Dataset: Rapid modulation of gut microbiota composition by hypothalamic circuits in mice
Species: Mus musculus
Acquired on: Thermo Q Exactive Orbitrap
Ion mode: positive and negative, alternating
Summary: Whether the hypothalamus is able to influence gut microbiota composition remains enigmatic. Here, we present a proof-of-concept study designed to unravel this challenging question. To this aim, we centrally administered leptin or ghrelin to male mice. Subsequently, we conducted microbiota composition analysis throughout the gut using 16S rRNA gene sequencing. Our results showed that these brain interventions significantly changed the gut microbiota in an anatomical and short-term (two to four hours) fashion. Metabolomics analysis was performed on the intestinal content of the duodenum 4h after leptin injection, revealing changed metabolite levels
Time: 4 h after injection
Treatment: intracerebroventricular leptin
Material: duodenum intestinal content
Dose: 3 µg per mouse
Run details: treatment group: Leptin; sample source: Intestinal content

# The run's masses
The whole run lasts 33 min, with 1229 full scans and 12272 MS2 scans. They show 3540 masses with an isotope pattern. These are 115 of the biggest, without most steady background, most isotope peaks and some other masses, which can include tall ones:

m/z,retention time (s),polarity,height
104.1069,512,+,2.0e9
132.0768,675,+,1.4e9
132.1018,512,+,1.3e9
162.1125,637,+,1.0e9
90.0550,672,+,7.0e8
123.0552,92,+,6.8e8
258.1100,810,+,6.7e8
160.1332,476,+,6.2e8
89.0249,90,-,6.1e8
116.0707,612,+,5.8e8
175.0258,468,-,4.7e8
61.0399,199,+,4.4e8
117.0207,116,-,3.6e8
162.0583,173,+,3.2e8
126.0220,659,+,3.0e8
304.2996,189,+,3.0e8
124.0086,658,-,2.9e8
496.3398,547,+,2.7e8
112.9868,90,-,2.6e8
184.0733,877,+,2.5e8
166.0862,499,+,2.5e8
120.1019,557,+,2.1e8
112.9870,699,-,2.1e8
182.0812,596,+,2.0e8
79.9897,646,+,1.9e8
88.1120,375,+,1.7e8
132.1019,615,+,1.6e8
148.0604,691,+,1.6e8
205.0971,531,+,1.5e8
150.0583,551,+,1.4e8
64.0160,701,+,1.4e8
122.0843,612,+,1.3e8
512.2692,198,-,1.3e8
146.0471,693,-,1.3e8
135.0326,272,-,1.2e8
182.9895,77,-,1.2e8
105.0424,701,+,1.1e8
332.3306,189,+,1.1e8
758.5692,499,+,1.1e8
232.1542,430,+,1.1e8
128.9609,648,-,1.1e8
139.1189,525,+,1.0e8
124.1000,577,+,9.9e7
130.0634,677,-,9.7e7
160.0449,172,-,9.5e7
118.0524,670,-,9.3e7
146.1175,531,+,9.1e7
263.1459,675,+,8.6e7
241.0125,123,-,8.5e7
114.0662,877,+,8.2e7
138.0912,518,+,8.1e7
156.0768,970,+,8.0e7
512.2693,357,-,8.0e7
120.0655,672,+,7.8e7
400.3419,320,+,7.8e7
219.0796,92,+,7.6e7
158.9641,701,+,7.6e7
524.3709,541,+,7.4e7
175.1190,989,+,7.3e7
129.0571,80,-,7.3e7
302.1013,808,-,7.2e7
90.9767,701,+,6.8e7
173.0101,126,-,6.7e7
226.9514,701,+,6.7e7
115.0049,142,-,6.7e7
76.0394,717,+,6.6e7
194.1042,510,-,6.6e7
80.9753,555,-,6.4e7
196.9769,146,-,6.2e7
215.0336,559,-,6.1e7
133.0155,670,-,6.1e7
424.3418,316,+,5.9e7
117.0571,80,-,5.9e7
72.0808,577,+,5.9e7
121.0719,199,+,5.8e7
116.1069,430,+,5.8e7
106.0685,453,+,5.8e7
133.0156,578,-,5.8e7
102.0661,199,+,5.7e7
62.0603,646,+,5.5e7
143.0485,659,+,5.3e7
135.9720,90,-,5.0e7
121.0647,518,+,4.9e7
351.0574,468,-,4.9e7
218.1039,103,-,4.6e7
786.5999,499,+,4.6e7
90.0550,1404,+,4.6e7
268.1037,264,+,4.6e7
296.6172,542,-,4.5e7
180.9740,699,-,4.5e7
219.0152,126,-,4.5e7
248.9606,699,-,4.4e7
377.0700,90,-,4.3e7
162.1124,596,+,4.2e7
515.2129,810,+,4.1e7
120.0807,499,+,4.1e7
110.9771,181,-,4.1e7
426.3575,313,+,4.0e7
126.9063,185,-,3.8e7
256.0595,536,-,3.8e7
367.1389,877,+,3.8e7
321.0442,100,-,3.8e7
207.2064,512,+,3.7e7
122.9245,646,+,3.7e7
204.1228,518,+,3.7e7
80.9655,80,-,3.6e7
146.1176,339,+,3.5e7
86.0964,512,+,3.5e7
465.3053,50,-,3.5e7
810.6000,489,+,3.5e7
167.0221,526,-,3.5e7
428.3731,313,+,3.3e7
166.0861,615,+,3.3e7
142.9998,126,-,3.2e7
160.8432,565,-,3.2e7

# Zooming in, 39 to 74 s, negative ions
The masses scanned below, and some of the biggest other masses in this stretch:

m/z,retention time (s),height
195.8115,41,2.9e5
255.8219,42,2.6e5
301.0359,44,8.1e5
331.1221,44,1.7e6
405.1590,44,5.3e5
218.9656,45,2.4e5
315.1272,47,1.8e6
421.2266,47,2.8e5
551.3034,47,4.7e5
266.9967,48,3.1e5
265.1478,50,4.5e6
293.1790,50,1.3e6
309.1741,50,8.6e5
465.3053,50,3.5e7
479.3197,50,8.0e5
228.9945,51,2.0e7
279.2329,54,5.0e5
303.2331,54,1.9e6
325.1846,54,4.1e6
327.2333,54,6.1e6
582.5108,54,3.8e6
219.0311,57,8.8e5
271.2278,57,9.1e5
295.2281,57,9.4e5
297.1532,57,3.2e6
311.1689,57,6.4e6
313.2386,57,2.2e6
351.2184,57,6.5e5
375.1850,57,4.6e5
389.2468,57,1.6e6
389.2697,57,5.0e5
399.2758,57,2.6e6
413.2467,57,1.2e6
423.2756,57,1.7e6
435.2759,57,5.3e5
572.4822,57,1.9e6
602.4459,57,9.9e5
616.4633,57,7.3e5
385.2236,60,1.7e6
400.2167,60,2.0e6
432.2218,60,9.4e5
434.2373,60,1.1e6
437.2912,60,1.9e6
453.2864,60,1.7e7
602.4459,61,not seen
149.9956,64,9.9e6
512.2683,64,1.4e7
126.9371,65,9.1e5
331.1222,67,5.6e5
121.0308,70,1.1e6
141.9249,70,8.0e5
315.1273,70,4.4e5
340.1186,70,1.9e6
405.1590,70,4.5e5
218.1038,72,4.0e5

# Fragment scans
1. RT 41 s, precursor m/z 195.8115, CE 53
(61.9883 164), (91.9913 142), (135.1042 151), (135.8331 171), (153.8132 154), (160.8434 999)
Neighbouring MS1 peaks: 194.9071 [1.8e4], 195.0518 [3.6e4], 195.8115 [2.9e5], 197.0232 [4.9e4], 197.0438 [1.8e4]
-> Likely inorganic or metal-containing ion. Estimated probability 0.65.

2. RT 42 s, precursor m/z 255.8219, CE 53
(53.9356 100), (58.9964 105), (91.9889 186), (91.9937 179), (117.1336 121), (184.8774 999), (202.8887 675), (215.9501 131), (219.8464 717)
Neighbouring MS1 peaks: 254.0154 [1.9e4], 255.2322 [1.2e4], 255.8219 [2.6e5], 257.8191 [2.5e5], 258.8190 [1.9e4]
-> Likely inorganic or metal-containing ion. Estimated probability 0.80.

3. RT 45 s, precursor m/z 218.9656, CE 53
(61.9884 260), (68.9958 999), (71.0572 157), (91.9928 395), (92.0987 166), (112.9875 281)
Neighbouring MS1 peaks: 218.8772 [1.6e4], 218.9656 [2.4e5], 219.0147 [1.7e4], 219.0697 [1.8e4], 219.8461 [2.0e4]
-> Best ion formula, uncertain: C3H2ClF6O2-. A better scan would help confirm this. Much of the strong signal is not assigned to this ion.

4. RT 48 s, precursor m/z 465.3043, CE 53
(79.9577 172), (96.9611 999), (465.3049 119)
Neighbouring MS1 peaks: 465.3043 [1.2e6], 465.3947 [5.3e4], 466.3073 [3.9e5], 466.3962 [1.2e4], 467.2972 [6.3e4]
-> [M-H]- of C27H46O4S; probably cholesterol sulfate, CC(C)CCCC(C)C1CCC2C3CC=C4CC(OS(=O)(=O)O)CCC4(C)C3CCC12C or a near isomer. Estimated probability 0.76. Class: Steroids and steroid derivatives. A better scan would help confirm this.
Assigned peaks:
m/z 96.9611 HO4S-
m/z 465.3049 C27H45O4S- precursor
Structure candidates for C27H46O4S [M-H]-, most likely first:
cholesterol sulfate, CC(C)CCCC(C)C1CCC2C3CC=C4CC(OS(=O)(=O)O)CCC4(C)C3CCC12C: 0.38
5a-cholest-7-en-3b-ol sulfate, CC(C)CCCC(C)C1CCC2C3=CCC4CC(OS(=O)(=O)O)CCC4(C)C3CCC21C: 0.11
something else: 0.51

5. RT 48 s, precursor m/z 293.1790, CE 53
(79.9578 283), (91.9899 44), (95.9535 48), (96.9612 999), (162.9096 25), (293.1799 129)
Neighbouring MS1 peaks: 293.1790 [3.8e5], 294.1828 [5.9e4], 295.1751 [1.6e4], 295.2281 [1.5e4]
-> [M-H]- of C14H30O4S; a weak lead is Myristyl sulfate, CCCCCCCCCCCCCCOS(=O)(=O)O or something close to it. A better scan would help confirm this. Estimated probability 0.62.
Assigned peaks:
m/z 96.9612 HO4S- (C14H28 lost)
m/z 293.1799 C14H29O4S- precursor
Structure candidates for C14H30O4S [M-H]-, most likely first:
Myristyl sulfate, CCCCCCCCCCCCCCOS(=O)(=O)O: 0.42
sodium-tetradecyl-sulfate, CCCCC(CC)CCC(CC(C)C)OS(=O)(=O)O: 0.13
7-methyltridecyl hydrogen sulfate, CCCCCCC(C)CCCCCCOS(=O)(=O)O: 0.06
5-methyltridecyl hydrogen sulfate, CCCCCCCCC(C)CCCCOS(=O)(=O)O: 0.04
6-methyltridecyl hydrogen sulfate, CCCCCCCC(C)CCCCCOS(=O)(=O)O: 0.04
something else: 0.31

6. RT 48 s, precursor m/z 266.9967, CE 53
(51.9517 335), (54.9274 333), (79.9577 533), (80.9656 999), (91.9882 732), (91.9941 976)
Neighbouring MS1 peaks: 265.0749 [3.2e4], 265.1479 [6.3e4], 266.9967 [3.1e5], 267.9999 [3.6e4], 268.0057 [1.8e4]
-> Likely inorganic or metal-containing ion. Estimated probability 0.80.

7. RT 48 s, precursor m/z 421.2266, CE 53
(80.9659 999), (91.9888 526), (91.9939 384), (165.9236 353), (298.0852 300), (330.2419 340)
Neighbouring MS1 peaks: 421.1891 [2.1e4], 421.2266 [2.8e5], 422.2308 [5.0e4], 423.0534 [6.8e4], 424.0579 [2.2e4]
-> Tentatively Docusate, CCCCC(CC)COC(=O)CC(C(=O)OCC(CC)CCCC)S(=O)(=O)O (C20H38O7S, [M-H]-). Estimated probability 0.53. Class: Fatty Acyls. A better scan would help confirm this.
Assigned peaks:
m/z 80.9659 HO3S-
Structure candidates for C20H38O7S [M-H]-, most likely first:
Docusate, CCCCC(CC)COC(=O)CC(C(=O)OCC(CC)CCCC)S(=O)(=O)O: 0.53
something else: 0.47

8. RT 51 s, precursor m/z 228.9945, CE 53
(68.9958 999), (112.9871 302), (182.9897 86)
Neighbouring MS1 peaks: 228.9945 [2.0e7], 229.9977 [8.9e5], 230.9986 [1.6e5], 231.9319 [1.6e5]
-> Best ion formula, uncertain: C4H3F6O4-. Estimated probability 0.84.
Assigned peaks:
m/z 68.9958 CF3- (C3H3F3O4 lost)
m/z 182.9897 C3HF6O2- (CH2O2 lost)

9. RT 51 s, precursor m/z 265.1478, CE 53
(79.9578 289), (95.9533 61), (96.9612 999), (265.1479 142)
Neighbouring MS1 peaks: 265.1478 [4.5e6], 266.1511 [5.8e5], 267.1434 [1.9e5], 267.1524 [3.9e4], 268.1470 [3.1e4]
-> Likely inorganic or metal-containing ion. A better scan would help confirm this. Estimated probability 0.78.

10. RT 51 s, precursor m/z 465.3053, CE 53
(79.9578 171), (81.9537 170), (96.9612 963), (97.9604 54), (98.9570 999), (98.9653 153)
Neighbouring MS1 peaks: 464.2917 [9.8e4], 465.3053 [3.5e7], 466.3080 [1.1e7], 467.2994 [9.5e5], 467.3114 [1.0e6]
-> Best ion formula, uncertain: C27H45O4S-. Much of the strong signal is not assigned to this ion.

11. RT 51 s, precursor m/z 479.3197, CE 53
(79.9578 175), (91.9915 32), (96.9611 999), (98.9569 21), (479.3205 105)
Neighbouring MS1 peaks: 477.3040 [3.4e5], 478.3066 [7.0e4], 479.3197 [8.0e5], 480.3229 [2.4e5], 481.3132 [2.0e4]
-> C28H47O4S-; most likely C28H48O4S as [M-H]-. No structure assigned. Estimated probability 0.90. Class: Steroids and steroid derivatives.
Assigned peaks:
m/z 96.9611 HO4S-
m/z 479.3205 C28H47O4S- precursor

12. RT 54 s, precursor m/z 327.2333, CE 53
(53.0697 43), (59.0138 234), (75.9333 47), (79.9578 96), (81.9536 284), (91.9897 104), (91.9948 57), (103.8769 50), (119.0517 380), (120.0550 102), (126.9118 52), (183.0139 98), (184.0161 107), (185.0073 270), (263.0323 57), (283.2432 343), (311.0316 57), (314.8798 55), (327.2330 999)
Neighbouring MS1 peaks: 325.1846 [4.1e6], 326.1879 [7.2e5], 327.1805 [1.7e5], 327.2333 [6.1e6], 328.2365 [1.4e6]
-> Precursor loses CO2 to 283.2432. Small ions: 59.0138 C2H3O2-. No formula scored well. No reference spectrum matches.

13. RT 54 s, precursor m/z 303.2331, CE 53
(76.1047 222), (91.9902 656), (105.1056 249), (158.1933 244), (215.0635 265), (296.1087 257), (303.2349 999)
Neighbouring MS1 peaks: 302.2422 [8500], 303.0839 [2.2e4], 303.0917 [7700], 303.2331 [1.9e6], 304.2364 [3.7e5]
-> Best ion formula, uncertain: C20H31O2-. A better scan would help confirm this.

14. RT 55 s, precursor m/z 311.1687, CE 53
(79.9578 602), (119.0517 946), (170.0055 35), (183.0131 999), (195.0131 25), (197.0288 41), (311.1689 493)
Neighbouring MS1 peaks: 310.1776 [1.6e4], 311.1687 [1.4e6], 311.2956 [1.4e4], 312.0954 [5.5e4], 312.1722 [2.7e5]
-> C17H27O3S-; most likely C17H28O3S as [M-H]-. No structure assigned. Estimated probability 0.98. Class: Benzene and substituted derivatives.
Assigned peaks:
m/z 183.0131 C8H7O3S- (C9H20 lost)
m/z 197.0288 C9H9O3S- (C8H18 lost)
m/z 311.1689 C17H27O3S- precursor
Structure candidates for C17H28O3S [M-H]-, most likely first:
4-undecan-3-ylbenzenesulfonic acid, CCCCCCCCC(CC)c1ccc(S(=O)(=O)O)cc1: 0.10
C11-LAS, CCCCCCC(CCCC)c1ccc(S(=O)(=O)O)cc1: 0.07
4-undecan-6-ylbenzenesulfonic acid, CCCCCC(CCCCC)c1ccc(S(=O)(=O)O)cc1: 0.05
4-undecan-2-ylbenzenesulfonic acid, CCCCCCCCCC(C)c1ccc(S(=O)(=O)O)cc1: 0.04
something else: 0.74

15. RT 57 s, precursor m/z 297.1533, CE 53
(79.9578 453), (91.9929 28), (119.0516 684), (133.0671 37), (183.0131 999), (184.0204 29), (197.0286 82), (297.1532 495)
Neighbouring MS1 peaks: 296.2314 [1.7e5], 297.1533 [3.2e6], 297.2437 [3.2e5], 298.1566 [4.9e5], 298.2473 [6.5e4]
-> [M-H]- of C16H26O3S; a weak lead is 4-decan-3-ylbenzenesulfonic acid, CCCCCCCC(CC)c1ccc(S(=O)(=O)O)cc1 or something close to it. Estimated probability 0.51. Class: Benzene and substituted derivatives.
Assigned peaks:
m/z 183.0131 C8H7O3S- (C8H18 lost)
m/z 197.0286 C9H9O3S- (C7H16 lost)
m/z 297.1532 C16H25O3S- precursor
Structure candidates for C16H26O3S [M-H]-, most likely first:
4-decan-3-ylbenzenesulfonic acid, CCCCCCCC(CC)c1ccc(S(=O)(=O)O)cc1: 0.26
4-decan-5-ylbenzenesulfonic acid, CCCCCC(CCCC)c1ccc(S(=O)(=O)O)cc1: 0.13
C10-LAS, CCCCCCC(CCC)c1ccc(S(=O)(=O)O)cc1: 0.10
4-decan-2-ylbenzenesulfonic acid, CCCCCCCCC(C)c1ccc(S(=O)(=O)O)cc1: 0.09
something else: 0.42

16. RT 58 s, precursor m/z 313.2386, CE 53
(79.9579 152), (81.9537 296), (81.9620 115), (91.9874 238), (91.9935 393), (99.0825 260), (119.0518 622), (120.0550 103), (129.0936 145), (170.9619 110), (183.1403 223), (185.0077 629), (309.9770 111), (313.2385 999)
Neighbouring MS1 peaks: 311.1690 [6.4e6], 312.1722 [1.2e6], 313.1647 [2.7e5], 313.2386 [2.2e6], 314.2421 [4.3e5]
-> Best ion formula, uncertain: C18H33O4-. Another ion of the same compound would help confirm this. Much of the strong signal is not assigned to this ion.

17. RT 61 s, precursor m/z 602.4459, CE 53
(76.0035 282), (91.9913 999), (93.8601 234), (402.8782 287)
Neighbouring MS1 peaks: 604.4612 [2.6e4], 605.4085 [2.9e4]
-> C33H64NO6S-; most likely C33H65NO6S as [M-H]-. No structure assigned. A better scan would help confirm this. Estimated probability 0.78.
Assigned peaks:
m/z 76.0035 CH2NO3-
Structure candidates for C33H65NO6S [M-H]-, most likely first:
CCCCCCCCC=CCCCCC(O)C(=O)NC(CS(=O)(=O)O)C(O)CCCCCCCCCCCCCC: 0.21
something else: 0.79

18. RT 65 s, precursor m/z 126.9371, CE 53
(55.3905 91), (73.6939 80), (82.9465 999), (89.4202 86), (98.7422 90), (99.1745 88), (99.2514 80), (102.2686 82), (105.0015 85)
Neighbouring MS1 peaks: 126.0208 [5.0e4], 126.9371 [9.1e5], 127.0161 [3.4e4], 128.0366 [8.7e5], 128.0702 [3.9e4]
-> Likely inorganic or metal-containing ion. A better scan would help confirm this. Estimated probability 0.78.

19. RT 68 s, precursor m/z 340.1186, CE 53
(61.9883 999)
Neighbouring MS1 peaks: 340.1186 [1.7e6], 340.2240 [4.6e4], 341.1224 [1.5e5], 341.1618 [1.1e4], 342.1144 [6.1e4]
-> Formula candidates: C19H18NO5-, score 0.67; C11H22N3O7S-, score 0.09. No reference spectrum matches.

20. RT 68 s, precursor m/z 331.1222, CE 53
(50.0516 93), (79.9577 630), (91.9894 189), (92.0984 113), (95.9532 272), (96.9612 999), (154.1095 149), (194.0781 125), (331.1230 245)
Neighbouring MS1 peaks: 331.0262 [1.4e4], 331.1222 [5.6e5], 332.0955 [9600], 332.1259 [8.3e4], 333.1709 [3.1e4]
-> C15H23O6S-; most likely C15H24O6S as [M-H]-. No structure assigned.

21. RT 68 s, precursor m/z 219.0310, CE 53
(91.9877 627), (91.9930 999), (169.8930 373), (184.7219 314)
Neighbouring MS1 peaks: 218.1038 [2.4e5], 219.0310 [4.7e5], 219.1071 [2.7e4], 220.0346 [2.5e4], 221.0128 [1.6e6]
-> Likely inorganic or metal-containing ion. A better scan would help confirm this. Estimated probability 0.78.

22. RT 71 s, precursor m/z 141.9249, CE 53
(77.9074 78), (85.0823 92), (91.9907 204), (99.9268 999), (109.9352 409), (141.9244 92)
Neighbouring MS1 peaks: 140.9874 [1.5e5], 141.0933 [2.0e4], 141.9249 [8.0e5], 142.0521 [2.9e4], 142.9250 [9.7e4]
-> Likely inorganic or metal-containing ion. A better scan would help confirm this. Estimated probability 0.78.

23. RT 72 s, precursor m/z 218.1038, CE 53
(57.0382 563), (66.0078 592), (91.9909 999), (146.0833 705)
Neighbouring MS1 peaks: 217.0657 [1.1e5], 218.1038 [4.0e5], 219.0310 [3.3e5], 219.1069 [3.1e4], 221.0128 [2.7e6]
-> Best ion formula, uncertain: C9H16NO5-. Estimated probability 0.51.
Assigned peaks:
m/z 146.0833 C6H12NO3- (C3H4O2 lost)

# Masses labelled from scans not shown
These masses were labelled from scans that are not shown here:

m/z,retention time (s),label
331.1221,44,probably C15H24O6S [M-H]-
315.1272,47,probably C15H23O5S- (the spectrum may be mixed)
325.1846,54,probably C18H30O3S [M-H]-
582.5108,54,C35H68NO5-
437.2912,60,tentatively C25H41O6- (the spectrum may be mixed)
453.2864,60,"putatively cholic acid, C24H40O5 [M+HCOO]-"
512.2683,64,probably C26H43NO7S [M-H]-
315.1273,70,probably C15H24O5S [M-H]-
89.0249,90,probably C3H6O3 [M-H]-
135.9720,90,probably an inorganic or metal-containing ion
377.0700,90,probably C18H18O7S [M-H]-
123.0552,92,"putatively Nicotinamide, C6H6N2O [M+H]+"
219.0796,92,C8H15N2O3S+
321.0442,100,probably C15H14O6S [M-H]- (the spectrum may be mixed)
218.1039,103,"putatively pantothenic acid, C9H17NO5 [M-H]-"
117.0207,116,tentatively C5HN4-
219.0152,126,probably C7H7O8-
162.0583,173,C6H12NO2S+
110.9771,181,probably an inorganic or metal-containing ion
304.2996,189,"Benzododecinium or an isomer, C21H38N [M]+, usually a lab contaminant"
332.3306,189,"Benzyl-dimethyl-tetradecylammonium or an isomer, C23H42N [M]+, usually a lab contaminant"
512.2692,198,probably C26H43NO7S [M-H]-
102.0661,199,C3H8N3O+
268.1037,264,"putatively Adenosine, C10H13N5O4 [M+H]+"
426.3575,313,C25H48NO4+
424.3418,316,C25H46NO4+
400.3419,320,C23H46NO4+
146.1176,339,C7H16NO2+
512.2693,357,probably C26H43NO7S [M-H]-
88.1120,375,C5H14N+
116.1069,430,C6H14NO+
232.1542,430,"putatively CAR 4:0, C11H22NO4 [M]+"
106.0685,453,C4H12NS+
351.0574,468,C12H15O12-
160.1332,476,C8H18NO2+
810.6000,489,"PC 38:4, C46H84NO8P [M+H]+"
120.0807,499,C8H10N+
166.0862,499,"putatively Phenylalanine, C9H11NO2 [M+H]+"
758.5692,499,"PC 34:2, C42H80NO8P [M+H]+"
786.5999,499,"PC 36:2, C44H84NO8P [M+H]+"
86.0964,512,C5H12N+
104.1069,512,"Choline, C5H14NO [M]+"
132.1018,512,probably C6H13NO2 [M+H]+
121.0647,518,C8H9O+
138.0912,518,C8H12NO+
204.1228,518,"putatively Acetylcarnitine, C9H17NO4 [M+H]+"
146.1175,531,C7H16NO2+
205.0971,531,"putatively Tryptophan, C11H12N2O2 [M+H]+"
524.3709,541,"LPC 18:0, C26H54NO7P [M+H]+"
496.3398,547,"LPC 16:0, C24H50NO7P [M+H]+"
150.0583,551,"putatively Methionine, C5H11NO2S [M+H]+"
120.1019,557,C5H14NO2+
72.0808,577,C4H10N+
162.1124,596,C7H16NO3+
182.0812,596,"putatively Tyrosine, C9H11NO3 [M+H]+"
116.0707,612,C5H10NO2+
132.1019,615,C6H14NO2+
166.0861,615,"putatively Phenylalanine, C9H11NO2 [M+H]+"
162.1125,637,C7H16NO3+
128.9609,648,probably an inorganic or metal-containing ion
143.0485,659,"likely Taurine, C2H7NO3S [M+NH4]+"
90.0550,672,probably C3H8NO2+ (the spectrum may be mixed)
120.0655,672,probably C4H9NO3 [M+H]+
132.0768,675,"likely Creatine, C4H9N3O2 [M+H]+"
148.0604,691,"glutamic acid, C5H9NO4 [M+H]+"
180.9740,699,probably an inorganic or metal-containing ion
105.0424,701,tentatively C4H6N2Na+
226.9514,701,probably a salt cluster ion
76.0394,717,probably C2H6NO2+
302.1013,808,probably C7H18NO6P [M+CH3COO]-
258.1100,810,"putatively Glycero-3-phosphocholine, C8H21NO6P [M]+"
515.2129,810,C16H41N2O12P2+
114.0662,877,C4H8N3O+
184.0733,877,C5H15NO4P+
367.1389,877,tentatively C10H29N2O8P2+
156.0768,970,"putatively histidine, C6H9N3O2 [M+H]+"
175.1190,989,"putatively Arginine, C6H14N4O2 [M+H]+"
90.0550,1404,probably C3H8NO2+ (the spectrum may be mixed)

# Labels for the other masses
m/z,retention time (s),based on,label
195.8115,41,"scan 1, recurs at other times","probably an inorganic or metal-containing ion (perhaps background, or a peak's tail)"
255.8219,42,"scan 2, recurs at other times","probably an inorganic or metal-containing ion (perhaps background, or a peak's tail)"
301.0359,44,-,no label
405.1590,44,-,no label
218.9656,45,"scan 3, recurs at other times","tentatively C3H2ClF6O2- (the spectrum may be mixed) (perhaps background, or a peak's tail)"
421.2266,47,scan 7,"tentatively Docusate, C20H38O7S [M-H]-, usually a lab contaminant"
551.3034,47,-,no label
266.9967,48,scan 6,probably an inorganic or metal-containing ion
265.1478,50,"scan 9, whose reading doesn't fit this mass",no label
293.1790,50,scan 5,"tentatively Myristyl sulfate or an isomer, C14H30O4S [M-H]-, usually a lab contaminant"
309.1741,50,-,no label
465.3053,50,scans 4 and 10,"likely cholesterol sulfate or an isomer, C27H46O4S [M-H]-"
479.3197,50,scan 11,probably C28H48O4S [M-H]-
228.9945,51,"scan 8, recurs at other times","tentatively C4H3F6O4- (perhaps background, or a peak's tail)"
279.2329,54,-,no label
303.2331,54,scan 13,tentatively C20H31O2-
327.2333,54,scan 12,no label
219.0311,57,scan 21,probably an inorganic or metal-containing ion
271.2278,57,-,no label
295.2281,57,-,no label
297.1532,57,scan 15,"tentatively 4-decan-3-ylbenzenesulfonic acid or an isomer, C16H26O3S [M-H]-, usually a lab contaminant"
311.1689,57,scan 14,probably C17H28O3S [M-H]-
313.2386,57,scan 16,tentatively C18H33O4- (the spectrum may be mixed)
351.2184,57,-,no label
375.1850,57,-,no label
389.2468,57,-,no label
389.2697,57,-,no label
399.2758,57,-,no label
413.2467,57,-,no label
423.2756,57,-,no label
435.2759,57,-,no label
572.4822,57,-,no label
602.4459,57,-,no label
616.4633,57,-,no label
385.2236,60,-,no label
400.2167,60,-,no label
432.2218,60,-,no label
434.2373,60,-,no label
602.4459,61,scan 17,"probably C33H65NO6S [M-H]- (not in the survey scan, so doubtful)"
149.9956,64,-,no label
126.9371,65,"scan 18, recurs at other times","probably an inorganic or metal-containing ion (perhaps background, or a peak's tail)"
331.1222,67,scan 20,probably C15H24O6S [M-H]-
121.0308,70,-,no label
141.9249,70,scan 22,probably an inorganic or metal-containing ion
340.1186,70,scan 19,no label
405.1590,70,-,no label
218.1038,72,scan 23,tentatively C9H16NO5-
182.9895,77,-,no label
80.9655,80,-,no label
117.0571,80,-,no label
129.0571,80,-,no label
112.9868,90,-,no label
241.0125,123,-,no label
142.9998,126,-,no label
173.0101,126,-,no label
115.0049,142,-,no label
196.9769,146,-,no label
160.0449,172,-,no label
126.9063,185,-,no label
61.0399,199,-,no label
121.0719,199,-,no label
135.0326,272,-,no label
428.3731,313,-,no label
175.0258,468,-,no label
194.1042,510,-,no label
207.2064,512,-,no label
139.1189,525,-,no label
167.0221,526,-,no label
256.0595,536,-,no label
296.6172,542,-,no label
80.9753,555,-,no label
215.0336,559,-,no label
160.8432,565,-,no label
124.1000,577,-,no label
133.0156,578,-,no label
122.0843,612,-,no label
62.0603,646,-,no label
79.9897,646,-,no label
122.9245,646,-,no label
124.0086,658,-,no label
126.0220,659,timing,probably [M+H]+ of the molecule that gives 143.0485 (likely Taurine)
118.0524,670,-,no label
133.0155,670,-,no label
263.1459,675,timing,probably [2M+H]+ of the molecule that gives 132.0768 (likely Creatine)
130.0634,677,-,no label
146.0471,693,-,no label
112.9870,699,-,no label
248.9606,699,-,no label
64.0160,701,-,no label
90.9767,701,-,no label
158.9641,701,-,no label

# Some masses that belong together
- At 659 s, 2 masses probably come from one molecule, likely Taurine (C2H7NO3S): 143.0485 [M+NH4]+ and 126.0220 [M+H]+.
- At 675 s, 2 masses probably come from one molecule, likely Creatine (C4H9N3O2): 132.0768 [M+H]+ and 263.1459 [2M+H]+.